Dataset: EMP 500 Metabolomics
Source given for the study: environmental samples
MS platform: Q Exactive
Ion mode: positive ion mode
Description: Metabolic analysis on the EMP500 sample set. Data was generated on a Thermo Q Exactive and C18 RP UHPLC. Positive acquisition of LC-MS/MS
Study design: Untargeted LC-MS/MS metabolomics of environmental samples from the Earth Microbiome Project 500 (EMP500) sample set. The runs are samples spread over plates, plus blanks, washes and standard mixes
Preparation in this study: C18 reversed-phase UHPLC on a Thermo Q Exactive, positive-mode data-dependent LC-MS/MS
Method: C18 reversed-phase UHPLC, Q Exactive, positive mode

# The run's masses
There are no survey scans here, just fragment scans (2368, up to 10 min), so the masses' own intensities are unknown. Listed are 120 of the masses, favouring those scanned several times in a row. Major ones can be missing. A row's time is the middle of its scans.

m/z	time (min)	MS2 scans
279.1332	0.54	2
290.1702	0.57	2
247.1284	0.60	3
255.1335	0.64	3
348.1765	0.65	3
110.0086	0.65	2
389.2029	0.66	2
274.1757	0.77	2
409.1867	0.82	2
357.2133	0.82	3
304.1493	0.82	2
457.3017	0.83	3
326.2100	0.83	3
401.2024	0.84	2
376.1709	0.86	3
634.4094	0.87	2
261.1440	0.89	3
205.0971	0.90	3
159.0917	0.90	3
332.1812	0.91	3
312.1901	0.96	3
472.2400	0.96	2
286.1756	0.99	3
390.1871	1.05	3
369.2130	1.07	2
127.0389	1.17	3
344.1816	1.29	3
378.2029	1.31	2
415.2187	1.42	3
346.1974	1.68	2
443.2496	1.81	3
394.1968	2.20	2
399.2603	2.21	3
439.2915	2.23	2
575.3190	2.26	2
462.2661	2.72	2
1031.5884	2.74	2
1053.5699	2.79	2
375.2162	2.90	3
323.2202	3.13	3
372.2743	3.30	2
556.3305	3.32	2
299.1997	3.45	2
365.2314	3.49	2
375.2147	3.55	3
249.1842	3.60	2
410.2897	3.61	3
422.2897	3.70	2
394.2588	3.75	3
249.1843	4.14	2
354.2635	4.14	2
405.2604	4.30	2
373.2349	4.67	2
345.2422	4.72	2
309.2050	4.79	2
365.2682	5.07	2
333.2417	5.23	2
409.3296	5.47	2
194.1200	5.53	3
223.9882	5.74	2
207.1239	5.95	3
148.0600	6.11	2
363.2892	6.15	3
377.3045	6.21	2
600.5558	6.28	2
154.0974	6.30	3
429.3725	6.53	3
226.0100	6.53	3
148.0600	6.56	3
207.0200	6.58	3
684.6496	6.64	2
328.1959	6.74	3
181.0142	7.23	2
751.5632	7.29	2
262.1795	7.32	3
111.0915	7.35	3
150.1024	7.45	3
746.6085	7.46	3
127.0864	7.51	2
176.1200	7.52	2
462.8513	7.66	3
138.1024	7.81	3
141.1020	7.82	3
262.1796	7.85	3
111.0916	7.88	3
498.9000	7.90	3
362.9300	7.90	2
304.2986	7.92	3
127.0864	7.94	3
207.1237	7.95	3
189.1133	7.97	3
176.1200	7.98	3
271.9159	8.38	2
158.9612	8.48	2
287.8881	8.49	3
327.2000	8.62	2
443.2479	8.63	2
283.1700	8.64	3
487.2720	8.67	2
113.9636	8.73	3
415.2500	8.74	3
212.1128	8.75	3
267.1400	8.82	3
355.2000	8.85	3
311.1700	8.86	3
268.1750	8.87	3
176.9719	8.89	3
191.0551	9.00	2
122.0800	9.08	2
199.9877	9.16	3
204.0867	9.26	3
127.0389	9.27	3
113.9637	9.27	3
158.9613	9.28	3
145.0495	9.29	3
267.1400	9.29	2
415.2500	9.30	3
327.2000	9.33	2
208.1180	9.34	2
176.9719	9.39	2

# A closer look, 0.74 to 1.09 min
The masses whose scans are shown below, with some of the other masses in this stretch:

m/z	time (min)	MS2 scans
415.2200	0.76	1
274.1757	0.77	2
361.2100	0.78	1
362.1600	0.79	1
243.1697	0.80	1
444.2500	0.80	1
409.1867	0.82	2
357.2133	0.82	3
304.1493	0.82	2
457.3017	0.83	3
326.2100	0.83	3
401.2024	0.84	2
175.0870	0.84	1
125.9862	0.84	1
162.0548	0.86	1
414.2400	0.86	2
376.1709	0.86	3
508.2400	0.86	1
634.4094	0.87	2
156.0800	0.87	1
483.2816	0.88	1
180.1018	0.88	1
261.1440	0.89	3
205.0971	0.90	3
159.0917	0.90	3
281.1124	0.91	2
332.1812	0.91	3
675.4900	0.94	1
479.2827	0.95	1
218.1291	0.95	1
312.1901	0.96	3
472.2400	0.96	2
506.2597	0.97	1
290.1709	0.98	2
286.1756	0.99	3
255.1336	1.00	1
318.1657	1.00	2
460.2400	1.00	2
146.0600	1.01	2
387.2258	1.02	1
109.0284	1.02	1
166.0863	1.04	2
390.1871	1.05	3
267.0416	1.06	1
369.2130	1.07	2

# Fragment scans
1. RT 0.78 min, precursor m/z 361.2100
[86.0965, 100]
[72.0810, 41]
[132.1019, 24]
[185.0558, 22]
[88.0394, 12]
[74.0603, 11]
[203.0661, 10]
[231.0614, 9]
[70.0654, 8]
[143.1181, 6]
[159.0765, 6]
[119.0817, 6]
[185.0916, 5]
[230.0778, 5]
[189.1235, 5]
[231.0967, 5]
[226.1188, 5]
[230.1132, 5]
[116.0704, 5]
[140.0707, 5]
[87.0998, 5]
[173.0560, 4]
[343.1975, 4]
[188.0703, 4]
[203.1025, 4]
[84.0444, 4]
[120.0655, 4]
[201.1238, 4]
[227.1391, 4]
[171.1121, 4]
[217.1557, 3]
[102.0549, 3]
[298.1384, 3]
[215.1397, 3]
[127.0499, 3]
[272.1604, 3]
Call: Ion C15H29N4O6+, likely [M+H]+ of C15H28N4O6; structure open.
Assigned peaks: 70.0654 C4H8N+; 72.0810 C4H10N+; 74.0603 C3H8NO+; 86.0965 C5H12N+; 88.0394 C3H6NO2+; 116.0704 C5H10NO2+; 119.0817 C4H11N2O2+; 132.1019 C6H14NO2+; 140.0707 C7H10NO2+; 143.1181 C7H15N2O+; 159.0765 C6H11N2O3+; 173.0560 C6H9N2O4+; 185.0558 C7H9N2O4+; 185.0916 C8H13N2O3+; 188.0703 C11H10NO2+; 189.1235 C8H17N2O3+; 203.0661 C7H11N2O5+; 226.1188 C10H16N3O3+; 230.0778 C8H12N3O5+; 230.1132 C9H16N3O4+; 231.0614 C8H11N2O6+; 231.0967 C9H15N2O5+; 343.1975 C15H27N4O5+

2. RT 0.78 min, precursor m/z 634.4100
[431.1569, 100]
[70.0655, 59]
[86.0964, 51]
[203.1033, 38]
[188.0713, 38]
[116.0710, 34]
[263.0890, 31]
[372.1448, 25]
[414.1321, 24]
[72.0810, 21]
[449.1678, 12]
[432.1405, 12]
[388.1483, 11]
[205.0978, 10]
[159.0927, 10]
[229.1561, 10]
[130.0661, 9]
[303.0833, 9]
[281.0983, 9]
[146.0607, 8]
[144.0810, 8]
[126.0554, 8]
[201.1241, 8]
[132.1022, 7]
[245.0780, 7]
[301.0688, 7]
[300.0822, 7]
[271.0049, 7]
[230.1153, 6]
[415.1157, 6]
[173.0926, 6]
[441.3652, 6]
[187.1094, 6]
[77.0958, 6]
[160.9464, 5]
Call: Low-mass fragments fit 144.0810 C10H10N+, 132.1022 C6H14NO2+, 126.0554 C6H8NO2+, 116.0710 C5H10NO2+, 86.0964 C5H12N+, 72.0810 C4H10N+, 70.0655 C4H8N+. Possible markers: 86.0964 (leucine or isoleucine immonium), 70.0655 (proline immonium). No formula scored well. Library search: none.

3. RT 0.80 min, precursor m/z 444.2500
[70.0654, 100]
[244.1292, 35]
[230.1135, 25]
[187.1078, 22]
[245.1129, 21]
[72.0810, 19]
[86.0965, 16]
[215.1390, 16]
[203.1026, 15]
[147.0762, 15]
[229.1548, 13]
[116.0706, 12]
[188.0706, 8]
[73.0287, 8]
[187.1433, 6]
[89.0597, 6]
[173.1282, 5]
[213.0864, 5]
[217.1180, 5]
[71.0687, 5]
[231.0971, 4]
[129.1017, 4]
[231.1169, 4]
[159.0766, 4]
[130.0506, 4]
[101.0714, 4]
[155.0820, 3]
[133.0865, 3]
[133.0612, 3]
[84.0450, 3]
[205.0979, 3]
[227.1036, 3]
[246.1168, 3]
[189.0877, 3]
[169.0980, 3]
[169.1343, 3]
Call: Low-mass fragments fit 147.0762 C5H11N2O3+, 116.0706 C5H10NO2+, 89.0597 C4H9O2+, 86.0965 C5H12N+, 73.0287 C3H5O2+, 72.0810 C4H10N+, 70.0654 C4H8N+. Possible markers: 86.0965 (leucine or isoleucine immonium), 70.0654 (proline immonium). No formula scored well. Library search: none.

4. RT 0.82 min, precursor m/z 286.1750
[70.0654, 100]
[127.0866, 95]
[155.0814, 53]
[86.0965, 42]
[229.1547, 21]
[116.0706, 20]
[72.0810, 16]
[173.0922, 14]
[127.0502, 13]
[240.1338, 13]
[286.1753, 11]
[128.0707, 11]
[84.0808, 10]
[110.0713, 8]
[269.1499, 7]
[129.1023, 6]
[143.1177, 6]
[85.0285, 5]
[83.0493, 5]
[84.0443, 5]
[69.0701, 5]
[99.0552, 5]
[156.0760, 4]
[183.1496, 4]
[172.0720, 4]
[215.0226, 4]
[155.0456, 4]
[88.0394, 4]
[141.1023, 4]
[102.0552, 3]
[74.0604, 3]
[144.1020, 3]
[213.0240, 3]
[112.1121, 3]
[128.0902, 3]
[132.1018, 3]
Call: Ion C13H24N3O4+, likely [M+H]+ of C13H23N3O4; structure open.
Candidates for C13H23N3O4 [M+H]+, with the chance of each: Gly-Pro-Ile, CCC(C)C(NC(=O)C1CCCN1C(=O)CN)C(=O)O 0.15; Gly-Pro-Leu, CC(C)CC(NC(=O)C1CCCN1C(=O)CN)C(=O)O 0.10; none of these 0.75
Assigned peaks: 69.0701 C5H9+; 70.0654 C4H8N+; 72.0810 C4H10N+; 83.0493 C5H7O+; 84.0443 C4H6NO+; 84.0808 C5H10N+; 85.0285 C4H5O2+; 86.0965 C5H12N+; 99.0552 C4H7N2O+; 110.0713 C5H8N3+; 116.0706 C5H10NO2+; 127.0502 C5H7N2O2+; 127.0866 C6H11N2O+; 128.0707 C6H10NO2+; 129.1023 C6H13N2O+; 143.1177 C7H15N2O+; 155.0814 C7H11N2O2+; 156.0760 C6H10N3O2+; 172.0720 C6H10N3O3+; 173.0922 C7H13N2O3+; 183.1496 C10H19N2O+; 229.1547 C11H21N2O3+; 240.1338 C11H18N3O3+; 269.1499 C13H21N2O4+; 286.1753 C13H24N3O4+ (precursor)

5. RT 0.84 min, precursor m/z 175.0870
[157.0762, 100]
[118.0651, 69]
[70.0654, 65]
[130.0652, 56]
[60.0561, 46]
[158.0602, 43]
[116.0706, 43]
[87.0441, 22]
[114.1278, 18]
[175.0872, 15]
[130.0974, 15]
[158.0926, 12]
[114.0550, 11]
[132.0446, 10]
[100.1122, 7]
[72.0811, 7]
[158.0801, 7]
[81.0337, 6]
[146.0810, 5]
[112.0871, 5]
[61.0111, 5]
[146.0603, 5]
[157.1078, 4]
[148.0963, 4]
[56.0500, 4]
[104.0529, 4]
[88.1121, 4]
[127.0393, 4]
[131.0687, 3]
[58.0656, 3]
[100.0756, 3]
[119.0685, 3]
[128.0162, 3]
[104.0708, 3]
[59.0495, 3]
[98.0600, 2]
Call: [M+H]+ of C10H10N2O; best candidate, uncertain: 2-amino-1-(1H-indol-3-yl)ethanone, NCC(=O)c1c[nH]c2ccccc12.
Candidates for C10H10N2O [M+H]+, with the chance of each: 2-amino-1-(1H-indol-3-yl)ethanone, NCC(=O)c1c[nH]c2ccccc12 0.65; none of these 0.35
Assigned peaks: 70.0654 C4H8N+; 81.0337 C5H5O+; 118.0651 C8H8N+; 130.0652 C9H8N+; 132.0446 C8H6NO+; 146.0603 C9H8NO+; 157.0762 C10H9N2+; 158.0602 C10H8NO+; 175.0872 C10H11N2O+ (precursor)

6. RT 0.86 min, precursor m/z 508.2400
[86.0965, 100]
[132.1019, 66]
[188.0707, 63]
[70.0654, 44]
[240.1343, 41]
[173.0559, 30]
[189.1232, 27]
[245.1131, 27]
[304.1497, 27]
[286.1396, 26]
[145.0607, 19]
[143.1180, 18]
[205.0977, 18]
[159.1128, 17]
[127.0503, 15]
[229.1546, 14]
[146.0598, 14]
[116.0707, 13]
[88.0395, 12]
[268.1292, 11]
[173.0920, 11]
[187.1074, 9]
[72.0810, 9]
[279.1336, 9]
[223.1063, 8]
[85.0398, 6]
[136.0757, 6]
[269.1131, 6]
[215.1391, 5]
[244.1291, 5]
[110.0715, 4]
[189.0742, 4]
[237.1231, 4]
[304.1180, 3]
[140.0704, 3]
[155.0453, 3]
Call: Low-mass fragments fit 173.0920 C7H13N2O3+, 159.1128 C7H15N2O2+, 145.0607 C5H9N2O3+, 143.1180 C7H15N2O+, 136.0757 C8H10NO+, 132.1019 C6H14NO2+, 127.0503 C5H7N2O2+, 116.0707 C5H10NO2+, 88.0395 C3H6NO2+, 86.0965 C5H12N+, 85.0398 C3H5N2O+, 72.0810 C4H10N+, 70.0654 C4H8N+. Possible markers: 86.0965 (leucine or isoleucine immonium), 70.0654 (proline immonium). No formula scored well. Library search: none.

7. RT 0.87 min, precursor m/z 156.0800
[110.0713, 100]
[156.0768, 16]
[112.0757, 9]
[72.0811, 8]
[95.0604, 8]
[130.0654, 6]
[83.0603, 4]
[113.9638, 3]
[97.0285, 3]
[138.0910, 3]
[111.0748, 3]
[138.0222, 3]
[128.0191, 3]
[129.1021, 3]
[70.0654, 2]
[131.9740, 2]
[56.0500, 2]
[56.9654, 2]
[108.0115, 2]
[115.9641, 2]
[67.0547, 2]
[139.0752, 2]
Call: Low-mass fragments fit 130.0654 C9H8N+. No formula scored well. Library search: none.

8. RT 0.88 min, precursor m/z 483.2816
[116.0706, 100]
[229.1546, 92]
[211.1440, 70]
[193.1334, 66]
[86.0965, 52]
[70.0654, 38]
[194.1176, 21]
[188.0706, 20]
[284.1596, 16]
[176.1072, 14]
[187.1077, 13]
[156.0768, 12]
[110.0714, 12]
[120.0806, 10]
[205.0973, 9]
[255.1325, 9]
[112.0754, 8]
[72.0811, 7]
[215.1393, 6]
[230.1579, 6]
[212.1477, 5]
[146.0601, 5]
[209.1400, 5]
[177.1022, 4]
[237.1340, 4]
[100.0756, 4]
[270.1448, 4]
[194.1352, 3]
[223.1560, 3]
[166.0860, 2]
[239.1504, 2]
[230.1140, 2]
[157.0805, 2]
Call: Low-mass fragments fit 120.0806 C8H10N+, 116.0706 C5H10NO2+, 86.0965 C5H12N+, 72.0811 C4H10N+, 70.0654 C4H8N+. Possible markers: 86.0965 (leucine or isoleucine immonium), 70.0654 (proline immonium). Formula candidates: C23H39N4O7+, score 0.09. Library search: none.

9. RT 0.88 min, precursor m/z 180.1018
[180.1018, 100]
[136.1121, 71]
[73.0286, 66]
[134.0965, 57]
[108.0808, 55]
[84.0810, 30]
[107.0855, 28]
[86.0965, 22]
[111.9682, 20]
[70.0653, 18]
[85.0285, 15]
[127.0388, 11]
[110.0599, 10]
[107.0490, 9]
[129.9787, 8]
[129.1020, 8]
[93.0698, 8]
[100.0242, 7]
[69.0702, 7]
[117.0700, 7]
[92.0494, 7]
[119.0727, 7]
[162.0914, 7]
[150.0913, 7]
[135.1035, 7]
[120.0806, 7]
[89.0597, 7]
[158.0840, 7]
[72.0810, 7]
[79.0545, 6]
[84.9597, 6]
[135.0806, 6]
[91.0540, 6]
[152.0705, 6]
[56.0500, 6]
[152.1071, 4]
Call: Ion C10H14NO2+, likely [M+H]+ of C10H13NO2; structure open.
Assigned peaks: 56.0500 C3H6N+; 69.0702 C5H9+; 70.0653 C4H8N+; 72.0810 C4H10N+; 73.0286 C3H5O2+; 79.0545 C6H7+; 84.0810 C5H10N+; 85.0285 C4H5O2+; 91.0540 C7H7+; 92.0494 C6H6N+; 93.0698 C7H9+; 107.0490 C7H7O+; 107.0855 C8H11+; 108.0808 C7H10N+; 110.0599 C6H8NO+; 117.0700 C9H9+; 119.0727 C8H9N+•; 120.0806 C8H10N+; 134.0965 C9H12N+; 135.0806 C9H11O+; 136.1121 C9H14N+; 150.0913 C9H12NO+; 152.0705 C8H10NO2+; 152.1071 C9H14NO+; 162.0914 C10H12NO+; 180.1018 C10H14NO2+ (precursor)

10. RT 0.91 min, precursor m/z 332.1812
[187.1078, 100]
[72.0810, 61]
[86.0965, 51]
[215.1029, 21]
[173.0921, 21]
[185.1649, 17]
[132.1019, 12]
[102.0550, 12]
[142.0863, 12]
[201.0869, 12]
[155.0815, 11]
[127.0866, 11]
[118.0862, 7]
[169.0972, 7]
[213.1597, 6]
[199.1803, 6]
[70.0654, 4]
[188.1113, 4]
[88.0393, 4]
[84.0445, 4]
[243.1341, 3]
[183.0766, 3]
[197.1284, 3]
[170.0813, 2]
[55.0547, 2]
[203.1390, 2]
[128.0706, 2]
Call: Ion C14H26N3O6+, likely [M+H]+ of C14H25N3O6; structure open.
Assigned peaks: 72.0810 C4H10N+; 86.0965 C5H12N+; 102.0550 C4H8NO2+; 118.0862 C5H12NO2+; 127.0866 C6H11N2O+; 132.1019 C6H14NO2+; 142.0863 C7H12NO2+; 155.0815 C7H11N2O2+; 169.0972 C8H13N2O2+; 173.0921 C7H13N2O3+; 185.1649 C10H21N2O+; 187.1078 C8H15N2O3+; 199.1803 C11H23N2O+; 201.0869 C8H13N2O4+; 213.1597 C11H21N2O2+; 215.1029 C9H15N2O4+

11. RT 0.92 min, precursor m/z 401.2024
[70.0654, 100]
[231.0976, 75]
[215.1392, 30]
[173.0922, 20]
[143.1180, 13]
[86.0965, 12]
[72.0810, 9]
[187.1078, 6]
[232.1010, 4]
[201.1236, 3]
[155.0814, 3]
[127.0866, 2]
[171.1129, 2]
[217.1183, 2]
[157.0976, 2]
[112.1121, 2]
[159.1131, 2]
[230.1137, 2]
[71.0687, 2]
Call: Ion C17H29N4O7+, likely [M+H]+ of C17H28N4O7; structure open.
Assigned peaks: 70.0654 C4H8N+; 72.0810 C4H10N+; 86.0965 C5H12N+; 143.1180 C7H15N2O+; 173.0922 C7H13N2O3+; 187.1078 C8H15N2O3+; 215.1392 C10H19N2O3+; 231.0976 C9H15N2O5+

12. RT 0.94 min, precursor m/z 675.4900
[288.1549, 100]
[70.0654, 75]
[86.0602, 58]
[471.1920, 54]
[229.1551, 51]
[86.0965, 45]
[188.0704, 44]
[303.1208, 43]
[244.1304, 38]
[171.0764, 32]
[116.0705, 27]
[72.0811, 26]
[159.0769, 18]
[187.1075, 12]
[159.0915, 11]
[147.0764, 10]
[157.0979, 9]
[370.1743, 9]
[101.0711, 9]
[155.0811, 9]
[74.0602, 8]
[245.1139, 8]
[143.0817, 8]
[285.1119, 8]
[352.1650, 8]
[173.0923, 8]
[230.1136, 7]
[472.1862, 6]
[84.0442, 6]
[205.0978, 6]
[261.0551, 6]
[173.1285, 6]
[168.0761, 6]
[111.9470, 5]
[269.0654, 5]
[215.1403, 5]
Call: Low-mass fragments fit 173.1285 C8H17N2O2+, 171.0764 C7H11N2O3+, 168.0761 C7H10N3O2+, 159.0915 C10H11N2+, 147.0764 C5H11N2O3+, 143.0817 C6H11N2O2+, 116.0705 C5H10NO2+, 101.0711 C4H9N2O+, 86.0965 C5H12N+, 86.0602 C4H8NO+, 84.0442 C4H6NO+, 74.0602 C3H8NO+, 72.0811 C4H10N+, 70.0654 C4H8N+. Possible markers: 86.0965 (leucine or isoleucine immonium), 70.0654 (proline immonium). No formula scored well. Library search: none.

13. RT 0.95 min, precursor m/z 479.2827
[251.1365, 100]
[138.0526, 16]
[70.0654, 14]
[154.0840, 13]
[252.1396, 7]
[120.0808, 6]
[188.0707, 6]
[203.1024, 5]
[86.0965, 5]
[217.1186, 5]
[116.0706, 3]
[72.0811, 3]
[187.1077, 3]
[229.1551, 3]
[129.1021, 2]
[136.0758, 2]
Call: Ion formula C22H40N4NaO6+; adduct and structure open. A better scan would help confirm this.
Assigned peaks: 70.0654 C4H8N+; 86.0965 C5H12N+; 120.0808 C8H10N+; 138.0526 C5H9NNaO2+; 154.0840 C6H13NNaO2+; 188.0707 C11H10NO2+; 203.1024 C8H15N2O4+; 217.1186 C9H17N2O4+; 251.1365 C11H20N2NaO3+

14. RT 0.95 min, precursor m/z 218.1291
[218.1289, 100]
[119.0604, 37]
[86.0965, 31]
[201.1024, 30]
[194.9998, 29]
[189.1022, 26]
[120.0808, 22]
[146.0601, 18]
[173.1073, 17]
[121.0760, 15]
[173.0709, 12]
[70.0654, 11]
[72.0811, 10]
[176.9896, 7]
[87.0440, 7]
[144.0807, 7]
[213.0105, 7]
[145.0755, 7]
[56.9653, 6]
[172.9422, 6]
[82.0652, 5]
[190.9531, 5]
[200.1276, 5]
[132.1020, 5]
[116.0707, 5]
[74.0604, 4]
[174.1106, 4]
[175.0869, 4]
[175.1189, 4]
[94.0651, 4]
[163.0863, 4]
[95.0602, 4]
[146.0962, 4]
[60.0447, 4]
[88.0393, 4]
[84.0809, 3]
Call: Precursor loses NH3 to 201.1024, CH3NO to 173.1073, C2H7N to 173.0709. Formula candidates: C12H16N3O+, score 0.77. The first would be C12H15N3O as [M+H]+. If C12H16N3O+: peaks explained: 201.1024 C12H13N2O+, 189.1022 C11H13N2O+, 175.0869 C10H11N2O+, 173.1073 C11H13N2+, 173.0709 C10H9N2O+, 163.0863 C9H11N2O+, 146.0962 C10H12N+, 146.0601 C9H8NO+, 145.0755 C9H9N2+, 144.0807 C10H10N+, 121.0760 C7H9N2+, 120.0808 C8H10N+, 119.0604 C7H7N2+, 95.0602 C5H7N2+, 94.0651 C6H8N+, 86.0965 C5H12N+, 84.0809 C5H10N+, 82.0652 C5H8N+, 74.0604 C3H8NO+, 72.0811 C4H10N+, 70.0654 C4H8N+, 60.0447 C2H6NO+. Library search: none.

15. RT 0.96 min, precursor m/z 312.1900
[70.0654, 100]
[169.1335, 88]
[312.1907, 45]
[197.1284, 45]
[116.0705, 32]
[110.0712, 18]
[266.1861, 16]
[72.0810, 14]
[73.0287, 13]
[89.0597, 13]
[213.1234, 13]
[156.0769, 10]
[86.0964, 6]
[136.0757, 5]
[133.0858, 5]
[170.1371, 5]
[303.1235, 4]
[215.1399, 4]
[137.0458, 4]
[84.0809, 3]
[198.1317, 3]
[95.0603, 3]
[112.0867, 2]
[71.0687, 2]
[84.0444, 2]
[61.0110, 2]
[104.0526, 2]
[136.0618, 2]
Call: Ion C15H26N3O4+, likely [M+H]+ of C15H25N3O4; structure open.
Assigned peaks: 70.0654 C4H8N+; 72.0810 C4H10N+; 73.0287 C3H5O2+; 86.0964 C5H12N+; 110.0712 C5H8N3+; 116.0705 C5H10NO2+; 136.0757 C8H10NO+; 156.0769 C6H10N3O2+; 169.1335 C9H17N2O+; 197.1284 C10H17N2O2+; 213.1234 C10H17N2O3+; 215.1399 C10H19N2O3+; 266.1861 C14H24N3O2+; 312.1907 C15H26N3O4+ (precursor)

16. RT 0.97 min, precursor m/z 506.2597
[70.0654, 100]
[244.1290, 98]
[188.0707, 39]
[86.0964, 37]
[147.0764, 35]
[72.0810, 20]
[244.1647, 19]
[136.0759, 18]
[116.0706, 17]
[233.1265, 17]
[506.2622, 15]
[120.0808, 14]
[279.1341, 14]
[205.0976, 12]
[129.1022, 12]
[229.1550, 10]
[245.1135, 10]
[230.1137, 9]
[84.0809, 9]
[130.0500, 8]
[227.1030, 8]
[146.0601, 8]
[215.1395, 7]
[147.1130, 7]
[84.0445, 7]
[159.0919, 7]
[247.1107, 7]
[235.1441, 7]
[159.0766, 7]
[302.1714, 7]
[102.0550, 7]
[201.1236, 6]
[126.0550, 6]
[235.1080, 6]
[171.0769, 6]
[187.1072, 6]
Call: Ion formula probably C24H36N5O7+.
Assigned peaks: 70.0654 C4H8N+; 72.0810 C4H10N+; 84.0445 C4H6NO+; 84.0809 C5H10N+; 86.0964 C5H12N+; 102.0550 C4H8NO2+; 116.0706 C5H10NO2+; 120.0808 C8H10N+; 126.0550 C6H8NO2+; 129.1022 C6H13N2O+; 130.0500 C5H8NO3+; 136.0759 C8H10NO+; 146.0601 C9H8NO+; 147.0764 C5H11N2O3+; 147.1130 C6H15N2O2+; 159.0766 C6H11N2O3+; 159.0919 C10H11N2+; 171.0769 C7H11N2O3+; 187.1072 C8H15N2O3+; 188.0707 C11H10NO2+; 201.1236 C9H17N2O3+; 205.0976 C11H13N2O2+; 215.1395 C10H19N2O3+; 227.1030 C10H15N2O4+; 229.1550 C11H21N2O3+; 230.1137 C9H16N3O4+; 235.1080 C12H15N2O3+; 235.1441 C13H19N2O2+; 244.1290 C10H18N3O4+; 244.1647 C11H22N3O3+; 245.1135 C10H17N2O5+; 247.1107 C18H15O+; 279.1341 C14H19N2O4+; 302.1714 C13H24N3O5+; 506.2622 C24H36N5O7+ (precursor)

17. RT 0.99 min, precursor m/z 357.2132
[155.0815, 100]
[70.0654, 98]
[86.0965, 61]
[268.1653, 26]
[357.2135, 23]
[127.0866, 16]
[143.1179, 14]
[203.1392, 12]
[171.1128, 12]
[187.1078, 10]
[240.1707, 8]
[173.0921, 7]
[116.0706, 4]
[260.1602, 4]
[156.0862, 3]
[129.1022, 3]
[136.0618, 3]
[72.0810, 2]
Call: Ion C16H29N4O5+, likely [M+H]+ of C16H28N4O5; structure open. Likely class: Polypeptides.
Candidates for C16H28N4O5 [M+H]+, with the chance of each: CCC(C)C(NC(=O)CNC(=O)C1CCCN1)C(=O)NC(C)C(=O)O (in silico) 0.08; CC(C)CC(NC(=O)CNC(=O)C1CCCN1)C(=O)NC(C)C(=O)O (in silico) 0.03; none of these 0.89
Assigned peaks: 70.0654 C4H8N+; 86.0965 C5H12N+; 116.0706 C5H10NO2+; 127.0866 C6H11N2O+; 143.1179 C7H15N2O+; 155.0815 C7H11N2O2+; 171.1128 C8H15N2O2+; 173.0921 C7H13N2O3+; 187.1078 C8H15N2O3+; 203.1392 C9H19N2O3+; 240.1707 C12H22N3O2+; 268.1653 C13H22N3O3+; 357.2135 C16H29N4O5+ (precursor)

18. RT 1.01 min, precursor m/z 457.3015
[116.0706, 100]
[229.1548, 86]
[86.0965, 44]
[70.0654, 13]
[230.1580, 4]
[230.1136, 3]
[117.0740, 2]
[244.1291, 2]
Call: Ion formula C22H41N4O6+; adduct and structure open. Likely class: Carboxylic acids and derivatives.
Assigned peaks: 70.0654 C4H8N+; 86.0965 C5H12N+; 116.0706 C5H10NO2+; 229.1548 C11H21N2O3+

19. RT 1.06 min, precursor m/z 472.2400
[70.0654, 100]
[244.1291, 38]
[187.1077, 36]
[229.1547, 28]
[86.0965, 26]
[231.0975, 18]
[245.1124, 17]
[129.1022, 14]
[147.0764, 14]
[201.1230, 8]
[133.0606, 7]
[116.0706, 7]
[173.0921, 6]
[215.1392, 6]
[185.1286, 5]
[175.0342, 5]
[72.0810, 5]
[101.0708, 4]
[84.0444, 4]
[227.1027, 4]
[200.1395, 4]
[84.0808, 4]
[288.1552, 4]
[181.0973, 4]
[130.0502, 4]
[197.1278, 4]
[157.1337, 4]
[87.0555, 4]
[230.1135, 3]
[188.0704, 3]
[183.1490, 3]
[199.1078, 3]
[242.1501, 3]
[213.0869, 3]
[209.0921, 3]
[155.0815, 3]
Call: Ion C20H34N5O8+, likely [M+H]+ of C20H33N5O8; structure open.
Assigned peaks: 70.0654 C4H8N+; 72.0810 C4H10N+; 84.0444 C4H6NO+; 86.0965 C5H12N+; 101.0708 C4H9N2O+; 116.0706 C5H10NO2+; 129.1022 C6H13N2O+; 133.0606 C4H9N2O3+; 147.0764 C5H11N2O3+; 173.0921 C7H13N2O3+; 175.0342 C5H7N2O5+; 185.1286 C9H17N2O2+; 187.1077 C8H15N2O3+; 200.1395 C9H18N3O2+; 201.1230 C9H17N2O3+; 215.1392 C10H19N2O3+; 227.1027 C10H15N2O4+; 229.1547 C11H21N2O3+; 231.0975 C9H15N2O5+; 244.1291 C10H18N3O4+; 245.1124 C10H17N2O5+

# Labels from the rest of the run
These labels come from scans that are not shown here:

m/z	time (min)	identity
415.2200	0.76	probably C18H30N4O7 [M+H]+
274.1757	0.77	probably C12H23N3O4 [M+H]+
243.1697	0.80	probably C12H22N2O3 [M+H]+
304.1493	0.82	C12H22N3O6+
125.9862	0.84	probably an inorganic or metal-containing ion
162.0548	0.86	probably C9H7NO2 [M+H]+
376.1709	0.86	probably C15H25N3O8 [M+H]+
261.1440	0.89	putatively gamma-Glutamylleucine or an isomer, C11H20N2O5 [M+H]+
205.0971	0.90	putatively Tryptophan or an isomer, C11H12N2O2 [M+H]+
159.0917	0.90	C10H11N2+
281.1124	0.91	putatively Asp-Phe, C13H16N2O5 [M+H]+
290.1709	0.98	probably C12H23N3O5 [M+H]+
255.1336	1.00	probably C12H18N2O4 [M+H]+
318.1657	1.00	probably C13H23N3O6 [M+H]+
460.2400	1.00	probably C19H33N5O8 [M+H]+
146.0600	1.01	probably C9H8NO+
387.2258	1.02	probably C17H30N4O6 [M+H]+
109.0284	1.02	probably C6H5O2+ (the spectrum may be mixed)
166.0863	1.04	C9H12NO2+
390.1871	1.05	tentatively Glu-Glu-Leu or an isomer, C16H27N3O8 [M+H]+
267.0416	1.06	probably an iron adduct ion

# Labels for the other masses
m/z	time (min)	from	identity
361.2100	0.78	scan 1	probably C15H28N4O6 [M+H]+
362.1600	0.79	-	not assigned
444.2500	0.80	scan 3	not assigned
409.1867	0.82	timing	probably [2M+H]+ of the molecule that gives 205.0971 (putatively Tryptophan or an isomer)
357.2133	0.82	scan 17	probably C16H28N4O5 [M+H]+
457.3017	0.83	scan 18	C22H41N4O6+
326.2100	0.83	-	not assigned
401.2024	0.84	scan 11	probably C17H28N4O7 [M+H]+
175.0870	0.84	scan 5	tentatively 2-amino-1-(1H-indol-3-yl)ethanone, C10H10N2O [M+H]+
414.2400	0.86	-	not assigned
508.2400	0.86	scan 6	not assigned
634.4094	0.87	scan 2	not assigned
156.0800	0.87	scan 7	not assigned
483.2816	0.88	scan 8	not assigned
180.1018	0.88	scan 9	probably C10H13NO2 [M+H]+
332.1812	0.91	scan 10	probably C14H25N3O6 [M+H]+
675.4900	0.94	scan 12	not assigned
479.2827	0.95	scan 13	probably C22H40N4NaO6+
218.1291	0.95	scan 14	not assigned
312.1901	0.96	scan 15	probably C15H25N3O4 [M+H]+
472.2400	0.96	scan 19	probably C20H33N5O8 [M+H]+
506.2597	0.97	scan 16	tentatively C24H36N5O7+
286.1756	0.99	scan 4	probably C13H23N3O4 [M+H]+
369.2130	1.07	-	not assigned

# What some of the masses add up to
- At 0.90 min, 2 masses probably come from one molecule, putatively Tryptophan or an isomer (C11H12N2O2): 205.0971 [M+H]+ and 409.1867 [2M+H]+.